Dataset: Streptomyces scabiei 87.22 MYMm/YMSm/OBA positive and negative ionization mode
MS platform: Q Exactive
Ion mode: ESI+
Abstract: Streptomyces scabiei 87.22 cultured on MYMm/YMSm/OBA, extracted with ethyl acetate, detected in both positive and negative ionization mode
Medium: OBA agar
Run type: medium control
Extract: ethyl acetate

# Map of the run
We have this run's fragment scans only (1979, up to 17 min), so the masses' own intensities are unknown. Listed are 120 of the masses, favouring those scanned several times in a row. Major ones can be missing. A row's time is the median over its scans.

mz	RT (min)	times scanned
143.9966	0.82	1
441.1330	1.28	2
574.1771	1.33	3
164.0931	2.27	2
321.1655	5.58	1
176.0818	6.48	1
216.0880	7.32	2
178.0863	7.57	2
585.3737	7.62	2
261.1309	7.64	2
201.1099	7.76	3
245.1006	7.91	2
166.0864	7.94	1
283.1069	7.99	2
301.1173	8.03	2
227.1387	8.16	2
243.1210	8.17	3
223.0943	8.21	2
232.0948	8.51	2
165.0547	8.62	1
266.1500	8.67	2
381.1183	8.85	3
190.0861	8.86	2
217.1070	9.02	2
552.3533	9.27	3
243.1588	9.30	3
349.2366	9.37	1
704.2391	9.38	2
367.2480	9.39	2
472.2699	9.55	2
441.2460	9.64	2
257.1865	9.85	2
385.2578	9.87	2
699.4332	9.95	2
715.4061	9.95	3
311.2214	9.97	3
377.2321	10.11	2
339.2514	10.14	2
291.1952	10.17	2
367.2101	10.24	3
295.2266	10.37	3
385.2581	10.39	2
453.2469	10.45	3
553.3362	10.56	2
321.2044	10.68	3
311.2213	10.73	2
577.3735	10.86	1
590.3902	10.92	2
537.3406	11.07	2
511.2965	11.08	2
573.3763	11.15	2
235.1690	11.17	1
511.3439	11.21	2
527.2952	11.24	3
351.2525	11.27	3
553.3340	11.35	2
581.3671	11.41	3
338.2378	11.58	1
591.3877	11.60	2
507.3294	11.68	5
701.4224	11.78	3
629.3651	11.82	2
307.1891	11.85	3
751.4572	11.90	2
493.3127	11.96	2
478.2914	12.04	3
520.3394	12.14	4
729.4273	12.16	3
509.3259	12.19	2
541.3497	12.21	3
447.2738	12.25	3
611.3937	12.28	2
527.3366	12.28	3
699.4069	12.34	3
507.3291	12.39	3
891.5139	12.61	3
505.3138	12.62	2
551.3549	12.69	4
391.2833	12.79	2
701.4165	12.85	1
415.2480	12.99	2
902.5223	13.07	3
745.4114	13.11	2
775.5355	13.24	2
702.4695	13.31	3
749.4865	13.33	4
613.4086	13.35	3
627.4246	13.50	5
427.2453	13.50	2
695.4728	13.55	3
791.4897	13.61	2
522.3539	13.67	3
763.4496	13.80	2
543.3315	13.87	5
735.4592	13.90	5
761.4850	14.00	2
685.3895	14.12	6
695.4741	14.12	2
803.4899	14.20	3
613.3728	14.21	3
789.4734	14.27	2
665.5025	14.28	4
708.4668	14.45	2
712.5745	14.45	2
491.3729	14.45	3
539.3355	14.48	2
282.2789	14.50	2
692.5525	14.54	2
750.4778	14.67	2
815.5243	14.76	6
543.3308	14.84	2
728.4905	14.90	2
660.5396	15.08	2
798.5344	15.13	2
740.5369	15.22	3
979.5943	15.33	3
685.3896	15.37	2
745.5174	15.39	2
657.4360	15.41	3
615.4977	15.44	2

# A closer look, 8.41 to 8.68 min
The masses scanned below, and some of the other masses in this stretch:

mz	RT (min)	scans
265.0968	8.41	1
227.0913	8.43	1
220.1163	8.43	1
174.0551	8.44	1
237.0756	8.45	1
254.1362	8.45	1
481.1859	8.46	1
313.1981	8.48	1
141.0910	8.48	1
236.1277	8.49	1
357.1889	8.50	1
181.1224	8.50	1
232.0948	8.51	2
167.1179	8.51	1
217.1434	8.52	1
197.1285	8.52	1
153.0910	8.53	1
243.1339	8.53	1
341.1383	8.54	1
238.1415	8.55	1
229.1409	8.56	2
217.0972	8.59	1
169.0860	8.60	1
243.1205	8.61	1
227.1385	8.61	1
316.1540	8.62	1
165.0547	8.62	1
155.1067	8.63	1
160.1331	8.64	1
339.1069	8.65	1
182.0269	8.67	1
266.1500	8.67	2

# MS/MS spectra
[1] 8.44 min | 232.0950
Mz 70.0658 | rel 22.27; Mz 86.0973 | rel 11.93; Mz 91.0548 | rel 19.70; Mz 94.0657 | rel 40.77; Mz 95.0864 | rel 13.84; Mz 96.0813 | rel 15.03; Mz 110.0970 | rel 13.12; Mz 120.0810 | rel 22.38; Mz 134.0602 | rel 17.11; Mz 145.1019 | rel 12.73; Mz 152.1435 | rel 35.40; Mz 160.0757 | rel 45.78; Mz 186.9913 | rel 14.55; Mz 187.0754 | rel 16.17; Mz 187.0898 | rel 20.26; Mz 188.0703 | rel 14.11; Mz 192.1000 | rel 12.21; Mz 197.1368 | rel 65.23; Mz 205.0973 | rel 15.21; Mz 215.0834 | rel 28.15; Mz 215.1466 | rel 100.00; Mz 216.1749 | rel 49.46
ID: By mass alone: 160.0757 C10H10NO+, 120.0810 C8H10N+, 110.0970 C7H12N+, 96.0813 C6H10N+, 94.0657 C6H8N+, 91.0548 C7H7+. Possible markers: 120.0810 (phenylalanine immonium), 91.0548 (benzyl or tropylium). No confident formula. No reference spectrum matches.

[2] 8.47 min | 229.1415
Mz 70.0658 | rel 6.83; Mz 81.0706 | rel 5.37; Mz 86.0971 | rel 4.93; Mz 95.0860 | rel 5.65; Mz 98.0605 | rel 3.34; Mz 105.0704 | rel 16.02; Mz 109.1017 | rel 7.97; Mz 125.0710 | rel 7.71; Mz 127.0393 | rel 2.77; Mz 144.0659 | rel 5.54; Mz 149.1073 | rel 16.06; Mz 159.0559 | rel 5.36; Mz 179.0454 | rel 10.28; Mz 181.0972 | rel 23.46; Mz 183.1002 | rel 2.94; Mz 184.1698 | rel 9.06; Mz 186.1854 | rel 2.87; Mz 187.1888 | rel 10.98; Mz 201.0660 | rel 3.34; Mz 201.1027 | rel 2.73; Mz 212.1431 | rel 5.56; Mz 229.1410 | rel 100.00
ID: Precursor loses C2H6O to 183.1002. By mass alone: 149.1073 C9H13N2+. No confident formula. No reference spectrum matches.

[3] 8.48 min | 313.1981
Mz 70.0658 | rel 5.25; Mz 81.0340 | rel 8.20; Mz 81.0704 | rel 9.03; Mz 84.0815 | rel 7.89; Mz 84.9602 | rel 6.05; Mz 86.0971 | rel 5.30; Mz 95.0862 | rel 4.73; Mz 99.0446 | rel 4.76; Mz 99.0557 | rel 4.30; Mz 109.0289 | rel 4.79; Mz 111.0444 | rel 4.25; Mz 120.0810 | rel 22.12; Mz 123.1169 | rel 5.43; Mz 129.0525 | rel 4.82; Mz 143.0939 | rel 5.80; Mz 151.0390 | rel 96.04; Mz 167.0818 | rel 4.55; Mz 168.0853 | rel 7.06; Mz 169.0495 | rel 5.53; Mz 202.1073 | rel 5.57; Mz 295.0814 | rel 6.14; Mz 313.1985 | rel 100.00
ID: By mass alone: 123.1169 C9H15+, 86.0971 C5H12N+, 81.0704 C6H9+, 81.0340 C5H5O+. No confident formula. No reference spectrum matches.

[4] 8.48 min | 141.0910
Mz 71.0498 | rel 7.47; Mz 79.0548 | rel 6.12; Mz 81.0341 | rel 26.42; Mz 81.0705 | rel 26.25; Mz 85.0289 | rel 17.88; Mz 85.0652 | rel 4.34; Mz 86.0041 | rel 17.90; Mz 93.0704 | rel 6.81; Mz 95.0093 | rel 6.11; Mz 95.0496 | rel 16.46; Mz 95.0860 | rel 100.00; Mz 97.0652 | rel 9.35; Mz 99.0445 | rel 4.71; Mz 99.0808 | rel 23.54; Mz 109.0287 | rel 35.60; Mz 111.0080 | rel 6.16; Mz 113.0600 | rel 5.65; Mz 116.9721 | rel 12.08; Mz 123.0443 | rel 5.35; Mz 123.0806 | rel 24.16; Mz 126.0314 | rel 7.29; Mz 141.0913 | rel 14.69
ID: Likely formula C8H12O2 ([M+H]+, ion C8H13O2+).
Peak formulas, by exact mass: 141.0913: precursor; 123.0806: C8H11O+ (H2O lost); 113.0600: C6H9O2+ (C2H4 lost); 99.0808: C6H11O+ (C2H2O lost); 99.0445: C5H7O2+ (C3H6 lost); 97.0652: C6H9O+ (C2H4O lost); 95.0860: C7H11+ (CH2O2 lost); 95.0496: C6H7O+ (C2H6O lost); 93.0704: C7H9+ (CH4O2 lost); 85.0652: C5H9O+ (C3H4O lost); 85.0289: C4H5O2+ (C4H8 lost); 81.0705: C6H9+ (C2H4O2 lost); 81.0341: C5H5O+ (C3H8O lost); 79.0548: C6H7+ (C2H6O2 lost); 71.0498: C4H7O+ (C4H6O lost)

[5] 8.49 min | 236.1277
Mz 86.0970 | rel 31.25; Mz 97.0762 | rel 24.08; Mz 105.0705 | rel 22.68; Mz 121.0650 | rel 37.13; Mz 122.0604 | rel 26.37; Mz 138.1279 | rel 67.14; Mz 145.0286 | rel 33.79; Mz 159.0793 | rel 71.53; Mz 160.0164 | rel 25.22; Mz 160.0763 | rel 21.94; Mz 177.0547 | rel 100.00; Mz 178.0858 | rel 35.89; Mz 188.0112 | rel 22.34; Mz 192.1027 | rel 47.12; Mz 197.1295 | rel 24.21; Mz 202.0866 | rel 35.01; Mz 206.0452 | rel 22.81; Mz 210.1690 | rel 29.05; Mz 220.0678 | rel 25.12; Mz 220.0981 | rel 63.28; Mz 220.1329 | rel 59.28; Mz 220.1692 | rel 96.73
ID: Best ion formula, uncertain: C13H18NO3+.
Peak formulas, by exact mass: 220.0981: C12H14NO3+ (CH4 lost); 202.0866: C12H12NO2+; 192.1027: C11H14NO2+ (C2H4O lost); 178.0858: C10H12NO2+ (C3H6O lost); 177.0547: C10H9O3+ (C3H9N lost); 160.0763: C10H10NO+ (C3H8O2 lost); 138.1279: C9H16N+ (C4H2O3 lost); 122.0604: C7H8NO+; 121.0650: C8H9O+; 105.0705: C8H9+; 86.0970: C5H12N+

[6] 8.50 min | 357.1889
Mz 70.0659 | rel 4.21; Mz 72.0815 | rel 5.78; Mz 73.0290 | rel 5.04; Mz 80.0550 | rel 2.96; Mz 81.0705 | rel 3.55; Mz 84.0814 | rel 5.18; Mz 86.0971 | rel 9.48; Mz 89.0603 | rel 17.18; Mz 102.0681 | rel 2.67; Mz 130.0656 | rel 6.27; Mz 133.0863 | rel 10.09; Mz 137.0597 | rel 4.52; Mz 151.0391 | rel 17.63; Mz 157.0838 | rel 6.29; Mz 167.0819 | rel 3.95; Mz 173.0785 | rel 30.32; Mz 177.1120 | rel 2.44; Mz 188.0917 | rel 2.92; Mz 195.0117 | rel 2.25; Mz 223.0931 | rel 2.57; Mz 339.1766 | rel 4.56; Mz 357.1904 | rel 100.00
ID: By mass alone: 167.0819 C8H11N2O2+, 133.0863 C6H13O3+, 130.0656 C9H8N+, 89.0603 C4H9O2+, 84.0814 C5H10N+, 81.0705 C6H9+, 73.0290 C3H5O2+. Possible markers: 133.0863 (polyethylene glycol unit), 130.0656 (indole methylene), 89.0603 (polyethylene glycol unit). No confident formula. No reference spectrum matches.

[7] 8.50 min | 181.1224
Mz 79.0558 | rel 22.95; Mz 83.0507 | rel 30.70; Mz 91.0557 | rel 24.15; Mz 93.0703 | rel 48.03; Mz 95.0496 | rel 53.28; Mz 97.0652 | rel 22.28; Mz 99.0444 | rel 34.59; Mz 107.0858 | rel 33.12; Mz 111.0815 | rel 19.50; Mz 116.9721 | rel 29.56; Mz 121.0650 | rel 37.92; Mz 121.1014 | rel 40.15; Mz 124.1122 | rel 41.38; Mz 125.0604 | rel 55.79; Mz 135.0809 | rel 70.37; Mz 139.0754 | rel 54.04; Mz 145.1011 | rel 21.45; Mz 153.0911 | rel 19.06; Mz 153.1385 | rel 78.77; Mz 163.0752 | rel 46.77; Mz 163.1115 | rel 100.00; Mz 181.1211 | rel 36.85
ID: The ion is C11H17O2+.
Peak formulas, by exact mass: 181.1211: precursor; 163.1115: C11H15O+ (H2O lost); 153.0911: C9H13O2+ (C2H4 lost); 145.1011: C11H13+ (2 H2O lost); 139.0754: C8H11O2+ (C3H6 lost); 135.0809: C9H11O+ (C2H6O lost); 125.0604: C7H9O2+ (C4H8 lost); 121.1014: C9H13+ (C2H4O2 lost); 121.0650: C8H9O+ (C3H8O lost); 111.0815: C7H11O+ (C4H6O lost); 107.0858: C8H11+ (C3H6O2 lost); 99.0444: C5H7O2+ (C6H10 lost); 97.0652: C6H9O+ (C5H8O lost); 95.0496: C6H7O+ (C5H10O lost); 93.0703: C7H9+ (C4H8O2 lost)
Chance of each structure for C11H16O2 [M+H]+: Dihydroactinidiolide, CC1(C)CCCC2(C)OC(=O)C=C12: 0.31; 3,3-dimethyl-3a,4,5,6,7,7a-hexahydroindene-1,2-dione, CC1(C)C(=O)C(=O)C2CCCCC21: 0.06; 6-methyl-3-methylidene-1-oxaspiro[4.5]decan-2-one, C=C1CC2(CCCCC2C)OC1=O: 0.05; other: 0.58

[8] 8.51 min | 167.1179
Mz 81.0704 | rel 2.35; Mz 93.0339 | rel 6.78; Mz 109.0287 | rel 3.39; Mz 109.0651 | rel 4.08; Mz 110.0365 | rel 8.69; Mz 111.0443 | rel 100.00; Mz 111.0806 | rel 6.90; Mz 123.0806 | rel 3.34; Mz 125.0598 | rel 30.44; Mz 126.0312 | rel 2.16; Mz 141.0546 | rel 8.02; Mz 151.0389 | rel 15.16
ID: The ion is C9H15N2O+. A better scan would help confirm this. Some main peaks are unassigned, so the spectrum may be mixed.

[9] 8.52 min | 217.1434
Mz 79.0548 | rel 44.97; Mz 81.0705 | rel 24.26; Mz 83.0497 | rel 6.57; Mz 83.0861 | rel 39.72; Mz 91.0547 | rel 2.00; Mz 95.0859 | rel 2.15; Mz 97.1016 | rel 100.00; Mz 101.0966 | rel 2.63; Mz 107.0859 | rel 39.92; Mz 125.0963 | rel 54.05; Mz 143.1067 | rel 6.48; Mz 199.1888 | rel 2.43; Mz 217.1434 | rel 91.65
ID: A weak lead: MG 8:0;O, C11H22O5, [M+H-H2O]+.
Peak formulas, by exact mass: 217.1434: precursor; 143.1067: C8H15O2+ (C3H6O2 lost); 125.0963: C8H13O+ (C3H8O3 lost); 107.0859: C8H11+; 97.1016: C7H13+; 83.0861: C6H11+; 83.0497: C5H7O+; 81.0705: C6H9+; 79.0548: C6H7+

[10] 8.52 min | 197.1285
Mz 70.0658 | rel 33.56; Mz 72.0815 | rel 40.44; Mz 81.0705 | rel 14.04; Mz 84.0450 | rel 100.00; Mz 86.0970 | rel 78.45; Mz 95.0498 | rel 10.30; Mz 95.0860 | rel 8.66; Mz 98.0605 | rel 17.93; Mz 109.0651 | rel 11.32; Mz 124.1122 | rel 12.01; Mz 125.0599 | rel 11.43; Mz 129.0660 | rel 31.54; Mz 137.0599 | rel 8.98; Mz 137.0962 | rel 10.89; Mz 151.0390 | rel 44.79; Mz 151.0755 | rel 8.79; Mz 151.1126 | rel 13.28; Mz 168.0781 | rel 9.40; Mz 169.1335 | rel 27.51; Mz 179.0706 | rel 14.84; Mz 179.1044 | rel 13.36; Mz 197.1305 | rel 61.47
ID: Precursor loses CO to 169.1335, C5H8 to 129.0660. By mass alone: 169.1335 C9H17N2O+, 151.0755 C9H11O2+, 137.0962 C9H13O+, 137.0599 C8H9O2+, 129.0660 C5H9N2O2+, 125.0599 C7H9O2+, 124.1122 C8H14N+, 109.0651 C7H9O+, 98.0605 C5H8NO+, 95.0860 C7H11+, 95.0498 C6H7O+, 86.0970 C5H12N+, 84.0450 C4H6NO+, 81.0705 C6H9+. Possible markers: 86.0970 (leucine or isoleucine immonium), 84.0450 (glutamate or glutamine fragment). No confident formula. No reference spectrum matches.

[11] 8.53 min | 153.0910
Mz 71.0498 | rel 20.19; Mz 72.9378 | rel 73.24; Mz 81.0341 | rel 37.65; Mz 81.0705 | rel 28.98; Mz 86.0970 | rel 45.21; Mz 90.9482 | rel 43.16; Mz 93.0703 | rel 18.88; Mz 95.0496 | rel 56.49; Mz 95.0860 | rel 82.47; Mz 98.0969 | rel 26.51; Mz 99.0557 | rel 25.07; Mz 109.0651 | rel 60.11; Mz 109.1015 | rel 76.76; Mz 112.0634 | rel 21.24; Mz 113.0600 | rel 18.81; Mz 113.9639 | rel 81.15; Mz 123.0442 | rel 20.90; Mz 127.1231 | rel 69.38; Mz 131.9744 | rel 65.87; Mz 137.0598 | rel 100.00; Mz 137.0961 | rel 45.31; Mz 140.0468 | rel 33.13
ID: Precursor loses CO2 to 109.1015, C2H4O2 to 93.0703. By mass alone: 137.0961 C9H13O+, 123.0442 C7H7O2+, 113.0600 C6H9O2+, 109.1015 C8H13+, 109.0651 C7H9O+, 99.0557 C4H7N2O+, 95.0860 C7H11+, 95.0496 C6H7O+, 93.0703 C7H9+, 81.0705 C6H9+, 81.0341 C5H5O+. No confident formula. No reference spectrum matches.

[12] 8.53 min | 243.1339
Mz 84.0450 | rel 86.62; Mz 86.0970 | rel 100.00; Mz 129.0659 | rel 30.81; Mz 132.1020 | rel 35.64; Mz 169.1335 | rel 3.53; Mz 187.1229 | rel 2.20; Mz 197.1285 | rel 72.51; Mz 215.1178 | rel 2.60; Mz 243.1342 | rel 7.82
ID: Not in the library, but it fragments like Pyroglutamylvaline (CC(C)C(NC(=O)C1CCC(=O)N1)C(=O)O) offset by +14.0157 = +CH2. That gives C11H18N2O4 ([M+H]+). Most simply one more CH2 (methylated form or homolog), position undetermined. The scaffold is a hypothesis.
Peak formulas, by exact mass: 243.1342: precursor; 197.1285: C10H17N2O2+ (CH2O2 lost); 169.1335: C9H17N2O+ (C2H2O3 lost); 132.1020: C6H14NO2+; 129.0659: C5H9N2O2+; 86.0970: C5H12N+; 84.0450: C4H6NO+

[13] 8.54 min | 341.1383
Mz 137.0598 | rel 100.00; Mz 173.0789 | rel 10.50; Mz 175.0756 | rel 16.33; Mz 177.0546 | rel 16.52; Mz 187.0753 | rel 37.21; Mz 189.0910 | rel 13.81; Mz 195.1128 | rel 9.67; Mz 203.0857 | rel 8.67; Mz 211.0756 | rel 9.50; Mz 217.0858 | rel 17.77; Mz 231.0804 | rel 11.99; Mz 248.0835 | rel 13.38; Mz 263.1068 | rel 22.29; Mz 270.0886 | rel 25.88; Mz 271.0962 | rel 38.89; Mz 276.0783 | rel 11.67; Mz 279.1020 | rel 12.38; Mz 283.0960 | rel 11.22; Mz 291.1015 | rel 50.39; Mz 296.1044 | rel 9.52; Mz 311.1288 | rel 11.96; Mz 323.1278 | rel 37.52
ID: The ion is C20H21O5+.
Peak formulas, by exact mass: 323.1278: C20H19O4+ (H2O lost); 311.1288: C19H19O4+ (CH2O lost); 291.1015: C19H15O3+; 279.1020: C18H15O3+ (C2H6O2 lost); 276.0783: C18H12O3+•; 271.0962: C16H15O4+ (C4H6O lost); 270.0886: C16H14O4+•; 263.1068: C18H15O2+ (C2H6O3 lost); 248.0835: C17H12O2+•; 231.0804: C17H11O+; 217.0858: C13H13O3+; 211.0756: C14H11O2+; 203.0857: C16H11+; 189.0910: C12H13O2+; 187.0753: C12H11O2+; 177.0546: C10H9O3+; 175.0756: C11H11O2+; 137.0598: C8H9O2+

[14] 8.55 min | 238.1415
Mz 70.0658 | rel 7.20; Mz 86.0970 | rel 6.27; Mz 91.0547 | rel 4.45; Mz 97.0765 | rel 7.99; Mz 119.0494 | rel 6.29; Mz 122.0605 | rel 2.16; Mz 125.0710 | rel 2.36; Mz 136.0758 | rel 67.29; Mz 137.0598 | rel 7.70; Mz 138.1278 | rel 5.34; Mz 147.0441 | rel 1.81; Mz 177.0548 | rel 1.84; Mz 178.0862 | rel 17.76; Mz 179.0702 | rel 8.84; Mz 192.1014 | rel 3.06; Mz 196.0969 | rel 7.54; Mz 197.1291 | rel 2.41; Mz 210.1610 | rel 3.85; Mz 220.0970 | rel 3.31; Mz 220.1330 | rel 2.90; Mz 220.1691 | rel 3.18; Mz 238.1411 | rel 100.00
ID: By mass alone: 138.1278 C9H16N+, 86.0970 C5H12N+. Formula candidates: C11H21NNaO3+, score 0.09. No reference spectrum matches.

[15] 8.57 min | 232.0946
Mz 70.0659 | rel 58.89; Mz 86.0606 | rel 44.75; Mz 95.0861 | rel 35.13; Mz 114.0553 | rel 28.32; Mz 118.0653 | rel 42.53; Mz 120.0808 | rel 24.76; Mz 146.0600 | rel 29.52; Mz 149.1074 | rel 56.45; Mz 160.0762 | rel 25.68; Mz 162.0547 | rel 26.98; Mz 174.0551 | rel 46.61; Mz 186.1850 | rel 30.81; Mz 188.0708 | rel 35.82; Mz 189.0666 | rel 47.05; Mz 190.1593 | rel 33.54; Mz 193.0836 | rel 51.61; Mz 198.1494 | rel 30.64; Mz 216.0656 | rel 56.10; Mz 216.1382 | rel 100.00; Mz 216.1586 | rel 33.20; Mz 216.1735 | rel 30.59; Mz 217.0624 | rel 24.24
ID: Best ion formula, uncertain: C11H15NNaO3+. This ion alone may not settle the call.

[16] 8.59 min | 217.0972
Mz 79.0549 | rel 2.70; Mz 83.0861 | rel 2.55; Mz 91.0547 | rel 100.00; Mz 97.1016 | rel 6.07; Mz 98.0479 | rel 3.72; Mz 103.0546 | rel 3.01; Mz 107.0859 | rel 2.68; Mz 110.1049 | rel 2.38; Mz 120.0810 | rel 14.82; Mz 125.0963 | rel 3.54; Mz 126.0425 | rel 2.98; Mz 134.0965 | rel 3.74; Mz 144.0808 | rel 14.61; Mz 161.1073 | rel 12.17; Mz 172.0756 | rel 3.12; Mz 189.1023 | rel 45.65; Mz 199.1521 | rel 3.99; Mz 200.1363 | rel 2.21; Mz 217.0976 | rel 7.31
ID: The ion is C12H13N2O2+.
Peak formulas, by exact mass: 217.0976: precursor; 189.1023: C11H13N2O+ (CO lost); 161.1073: C10H13N2+ (C2O2 lost); 144.0808: C10H10N+ (C2H3NO2 lost); 120.0810: C8H10N+ (C4H3NO2 lost); 91.0547: C7H7+

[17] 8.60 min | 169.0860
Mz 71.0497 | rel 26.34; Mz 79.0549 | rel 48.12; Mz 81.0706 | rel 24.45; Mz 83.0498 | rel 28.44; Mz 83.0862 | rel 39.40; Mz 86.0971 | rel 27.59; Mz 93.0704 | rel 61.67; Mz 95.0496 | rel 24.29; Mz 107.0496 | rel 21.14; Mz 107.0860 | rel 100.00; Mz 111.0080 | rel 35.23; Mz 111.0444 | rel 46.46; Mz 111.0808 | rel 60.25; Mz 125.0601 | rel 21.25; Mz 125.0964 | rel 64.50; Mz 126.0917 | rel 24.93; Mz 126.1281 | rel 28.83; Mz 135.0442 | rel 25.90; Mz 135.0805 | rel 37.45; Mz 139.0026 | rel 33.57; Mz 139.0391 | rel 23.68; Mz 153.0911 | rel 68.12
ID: Precursor loses CO2 to 125.0964, C3H2O3 to 83.0862. By mass alone: 139.0391 C7H7O3+, 135.0805 C9H11O+, 125.0964 C8H13O+, 125.0601 C7H9O2+, 111.0808 C7H11O+, 111.0444 C6H7O2+, 111.0080 C5H3O3+, 107.0860 C8H11+, 107.0496 C7H7O+, 95.0496 C6H7O+, 93.0704 C7H9+, 83.0862 C6H11+, 83.0498 C5H7O+, 71.0497 C4H7O+. No confident formula. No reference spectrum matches.

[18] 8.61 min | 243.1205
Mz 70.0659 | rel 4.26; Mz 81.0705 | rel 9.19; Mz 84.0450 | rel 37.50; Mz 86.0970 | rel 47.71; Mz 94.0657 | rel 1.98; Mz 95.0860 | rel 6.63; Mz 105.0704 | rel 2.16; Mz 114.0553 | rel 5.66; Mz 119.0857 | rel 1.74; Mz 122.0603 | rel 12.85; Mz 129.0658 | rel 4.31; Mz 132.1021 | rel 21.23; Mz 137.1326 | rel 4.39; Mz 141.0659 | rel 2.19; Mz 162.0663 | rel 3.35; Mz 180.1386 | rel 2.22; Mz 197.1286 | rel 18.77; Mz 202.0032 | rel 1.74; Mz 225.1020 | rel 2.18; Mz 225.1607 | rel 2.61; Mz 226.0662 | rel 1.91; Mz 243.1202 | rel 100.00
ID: By mass alone: 132.1021 C6H14NO2+, 122.0603 C7H8NO+, 86.0970 C5H12N+, 84.0450 C4H6NO+, 81.0705 C6H9+. Possible markers: 86.0970 (leucine or isoleucine immonium), 84.0450 (glutamate or glutamine fragment). No confident formula. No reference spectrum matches.

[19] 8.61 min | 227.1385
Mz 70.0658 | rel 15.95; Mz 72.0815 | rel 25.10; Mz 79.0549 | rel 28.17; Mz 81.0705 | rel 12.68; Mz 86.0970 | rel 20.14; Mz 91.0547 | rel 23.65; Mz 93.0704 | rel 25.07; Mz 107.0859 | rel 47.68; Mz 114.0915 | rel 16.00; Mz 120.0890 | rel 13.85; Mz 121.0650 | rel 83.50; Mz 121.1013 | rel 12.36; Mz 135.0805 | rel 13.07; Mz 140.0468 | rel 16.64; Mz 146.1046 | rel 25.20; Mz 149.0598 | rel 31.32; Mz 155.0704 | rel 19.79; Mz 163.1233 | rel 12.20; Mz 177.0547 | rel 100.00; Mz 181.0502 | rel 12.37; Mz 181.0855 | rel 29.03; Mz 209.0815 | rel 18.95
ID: Precursor loses CH2O2 + H2O to 163.1233. By mass alone: 163.1233 C10H15N2+, 155.0704 C8H11O3+, 135.0805 C9H11O+, 121.1013 C9H13+, 121.0650 C8H9O+, 114.0915 C6H12NO+, 107.0859 C8H11+, 93.0704 C7H9+, 91.0547 C7H7+, 86.0970 C5H12N+, 81.0705 C6H9+. Possible markers: 91.0547 (benzyl or tropylium), 86.0970 (leucine or isoleucine immonium). No confident formula. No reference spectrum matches.

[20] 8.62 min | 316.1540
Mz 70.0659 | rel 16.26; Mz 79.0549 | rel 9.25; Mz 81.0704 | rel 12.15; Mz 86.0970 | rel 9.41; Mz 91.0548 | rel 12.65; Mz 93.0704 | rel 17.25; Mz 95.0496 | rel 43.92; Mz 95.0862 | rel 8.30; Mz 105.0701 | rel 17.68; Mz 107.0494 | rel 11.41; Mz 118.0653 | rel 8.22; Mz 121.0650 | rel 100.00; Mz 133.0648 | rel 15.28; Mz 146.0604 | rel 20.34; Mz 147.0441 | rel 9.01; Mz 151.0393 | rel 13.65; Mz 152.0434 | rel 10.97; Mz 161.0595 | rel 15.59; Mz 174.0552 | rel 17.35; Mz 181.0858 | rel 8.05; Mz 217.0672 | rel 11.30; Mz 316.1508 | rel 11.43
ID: Likely formula C18H21NO4 ([M+H]+, ion C18H22NO4+).
Peak formulas, by exact mass: 181.0858: C10H13O3+; 174.0552: C10H8NO2+; 161.0595: C10H9O2+; 151.0393: C8H7O3+; 147.0441: C9H7O2+; 146.0604: C9H8NO+; 133.0648: C9H9O+; 121.0650: C8H9O+; 118.0653: C8H8N+; 107.0494: C7H7O+; 105.0701: C8H9+; 95.0862: C7H11+; 95.0496: C6H7O+; 93.0704: C7H9+; 91.0548: C7H7+; 86.0970: C5H12N+; 81.0704: C6H9+; 79.0549: C6H7+; 70.0659: C4H8N+

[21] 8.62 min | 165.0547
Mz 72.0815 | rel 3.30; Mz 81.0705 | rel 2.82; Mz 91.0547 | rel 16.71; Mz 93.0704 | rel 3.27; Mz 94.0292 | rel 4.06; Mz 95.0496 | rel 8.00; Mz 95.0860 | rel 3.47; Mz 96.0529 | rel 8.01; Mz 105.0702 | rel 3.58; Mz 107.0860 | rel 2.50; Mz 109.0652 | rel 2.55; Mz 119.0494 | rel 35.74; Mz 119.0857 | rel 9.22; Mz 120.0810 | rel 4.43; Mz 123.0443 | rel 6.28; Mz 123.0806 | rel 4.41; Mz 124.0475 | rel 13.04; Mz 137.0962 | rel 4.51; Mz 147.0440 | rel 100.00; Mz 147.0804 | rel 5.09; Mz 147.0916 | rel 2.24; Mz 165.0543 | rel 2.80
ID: The ion is C9H9O3+.
Peak formulas, by exact mass: 165.0543: precursor; 147.0440: C9H7O2+ (H2O lost); 123.0443: C7H7O2+ (C2H2O lost); 119.0494: C8H7O+ (CH2O2 lost); 95.0496: C6H7O+ (C3H2O2 lost); 91.0547: C7H7+ (C2H2O3 lost)

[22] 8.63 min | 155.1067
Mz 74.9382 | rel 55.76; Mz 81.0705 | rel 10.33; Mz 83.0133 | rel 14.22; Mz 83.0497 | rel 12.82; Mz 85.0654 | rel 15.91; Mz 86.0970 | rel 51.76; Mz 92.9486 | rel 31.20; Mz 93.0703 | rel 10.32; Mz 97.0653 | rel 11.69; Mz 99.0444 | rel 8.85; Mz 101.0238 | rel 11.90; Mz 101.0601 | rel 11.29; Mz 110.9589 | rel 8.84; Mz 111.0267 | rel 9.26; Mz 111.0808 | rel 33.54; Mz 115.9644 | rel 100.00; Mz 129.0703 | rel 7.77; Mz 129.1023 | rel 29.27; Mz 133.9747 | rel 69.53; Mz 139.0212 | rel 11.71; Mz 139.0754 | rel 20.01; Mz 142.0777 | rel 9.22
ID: By mass alone: 111.0808 C7H11O+, 101.0601 C5H9O2+, 99.0444 C5H7O2+, 97.0653 C6H9O+, 93.0703 C7H9+, 86.0970 C5H12N+, 85.0654 C5H9O+, 83.0497 C5H7O+, 83.0133 C4H3O2+, 81.0705 C6H9+. Possible markers: 86.0970 (leucine or isoleucine immonium). No confident formula. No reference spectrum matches.

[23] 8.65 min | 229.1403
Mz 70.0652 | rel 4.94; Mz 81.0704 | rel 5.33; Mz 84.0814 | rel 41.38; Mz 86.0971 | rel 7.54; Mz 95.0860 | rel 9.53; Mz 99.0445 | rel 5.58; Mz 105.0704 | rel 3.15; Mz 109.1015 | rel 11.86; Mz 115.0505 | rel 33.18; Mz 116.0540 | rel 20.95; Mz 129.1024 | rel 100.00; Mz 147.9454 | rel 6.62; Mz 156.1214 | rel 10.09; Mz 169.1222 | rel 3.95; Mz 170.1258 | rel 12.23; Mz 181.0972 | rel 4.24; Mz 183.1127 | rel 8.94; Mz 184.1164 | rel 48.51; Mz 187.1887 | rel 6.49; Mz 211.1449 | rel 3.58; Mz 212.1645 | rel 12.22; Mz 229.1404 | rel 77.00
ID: No confident formula. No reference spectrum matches.

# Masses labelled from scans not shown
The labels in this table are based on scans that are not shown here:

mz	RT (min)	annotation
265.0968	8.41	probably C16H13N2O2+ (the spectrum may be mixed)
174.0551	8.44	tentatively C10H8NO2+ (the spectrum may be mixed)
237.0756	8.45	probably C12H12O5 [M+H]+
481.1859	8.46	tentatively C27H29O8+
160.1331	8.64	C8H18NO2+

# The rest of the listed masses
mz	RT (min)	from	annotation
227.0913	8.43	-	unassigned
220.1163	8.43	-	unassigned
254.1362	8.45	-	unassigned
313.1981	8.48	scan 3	unassigned
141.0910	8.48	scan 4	probably C8H12O2 [M+H]+
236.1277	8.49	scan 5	tentatively C13H18NO3+
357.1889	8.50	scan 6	unassigned
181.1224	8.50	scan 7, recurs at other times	C11H17O2+ (perhaps background, or a peak's tail)
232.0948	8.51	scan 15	tentatively C11H15NNaO3+
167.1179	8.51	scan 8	probably C9H15N2O+ (the spectrum may be mixed)
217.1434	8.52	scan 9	tentatively MG 8:0;O, C11H22O5 [M+H-H2O]+
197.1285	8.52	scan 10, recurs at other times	unassigned (perhaps background, or a peak's tail)
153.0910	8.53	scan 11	unassigned
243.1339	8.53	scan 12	probably C11H18N2O4 [M+H]+
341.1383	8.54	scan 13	C20H21O5+
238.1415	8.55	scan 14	unassigned
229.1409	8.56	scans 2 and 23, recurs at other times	unassigned (perhaps background, or a peak's tail)
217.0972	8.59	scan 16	C12H13N2O2+
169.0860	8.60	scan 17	unassigned
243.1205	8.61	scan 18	unassigned
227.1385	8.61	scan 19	unassigned
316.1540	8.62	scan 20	probably C18H21NO4 [M+H]+
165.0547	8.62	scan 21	C9H9O3+
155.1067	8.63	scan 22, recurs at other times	unassigned (perhaps background, or a peak's tail)
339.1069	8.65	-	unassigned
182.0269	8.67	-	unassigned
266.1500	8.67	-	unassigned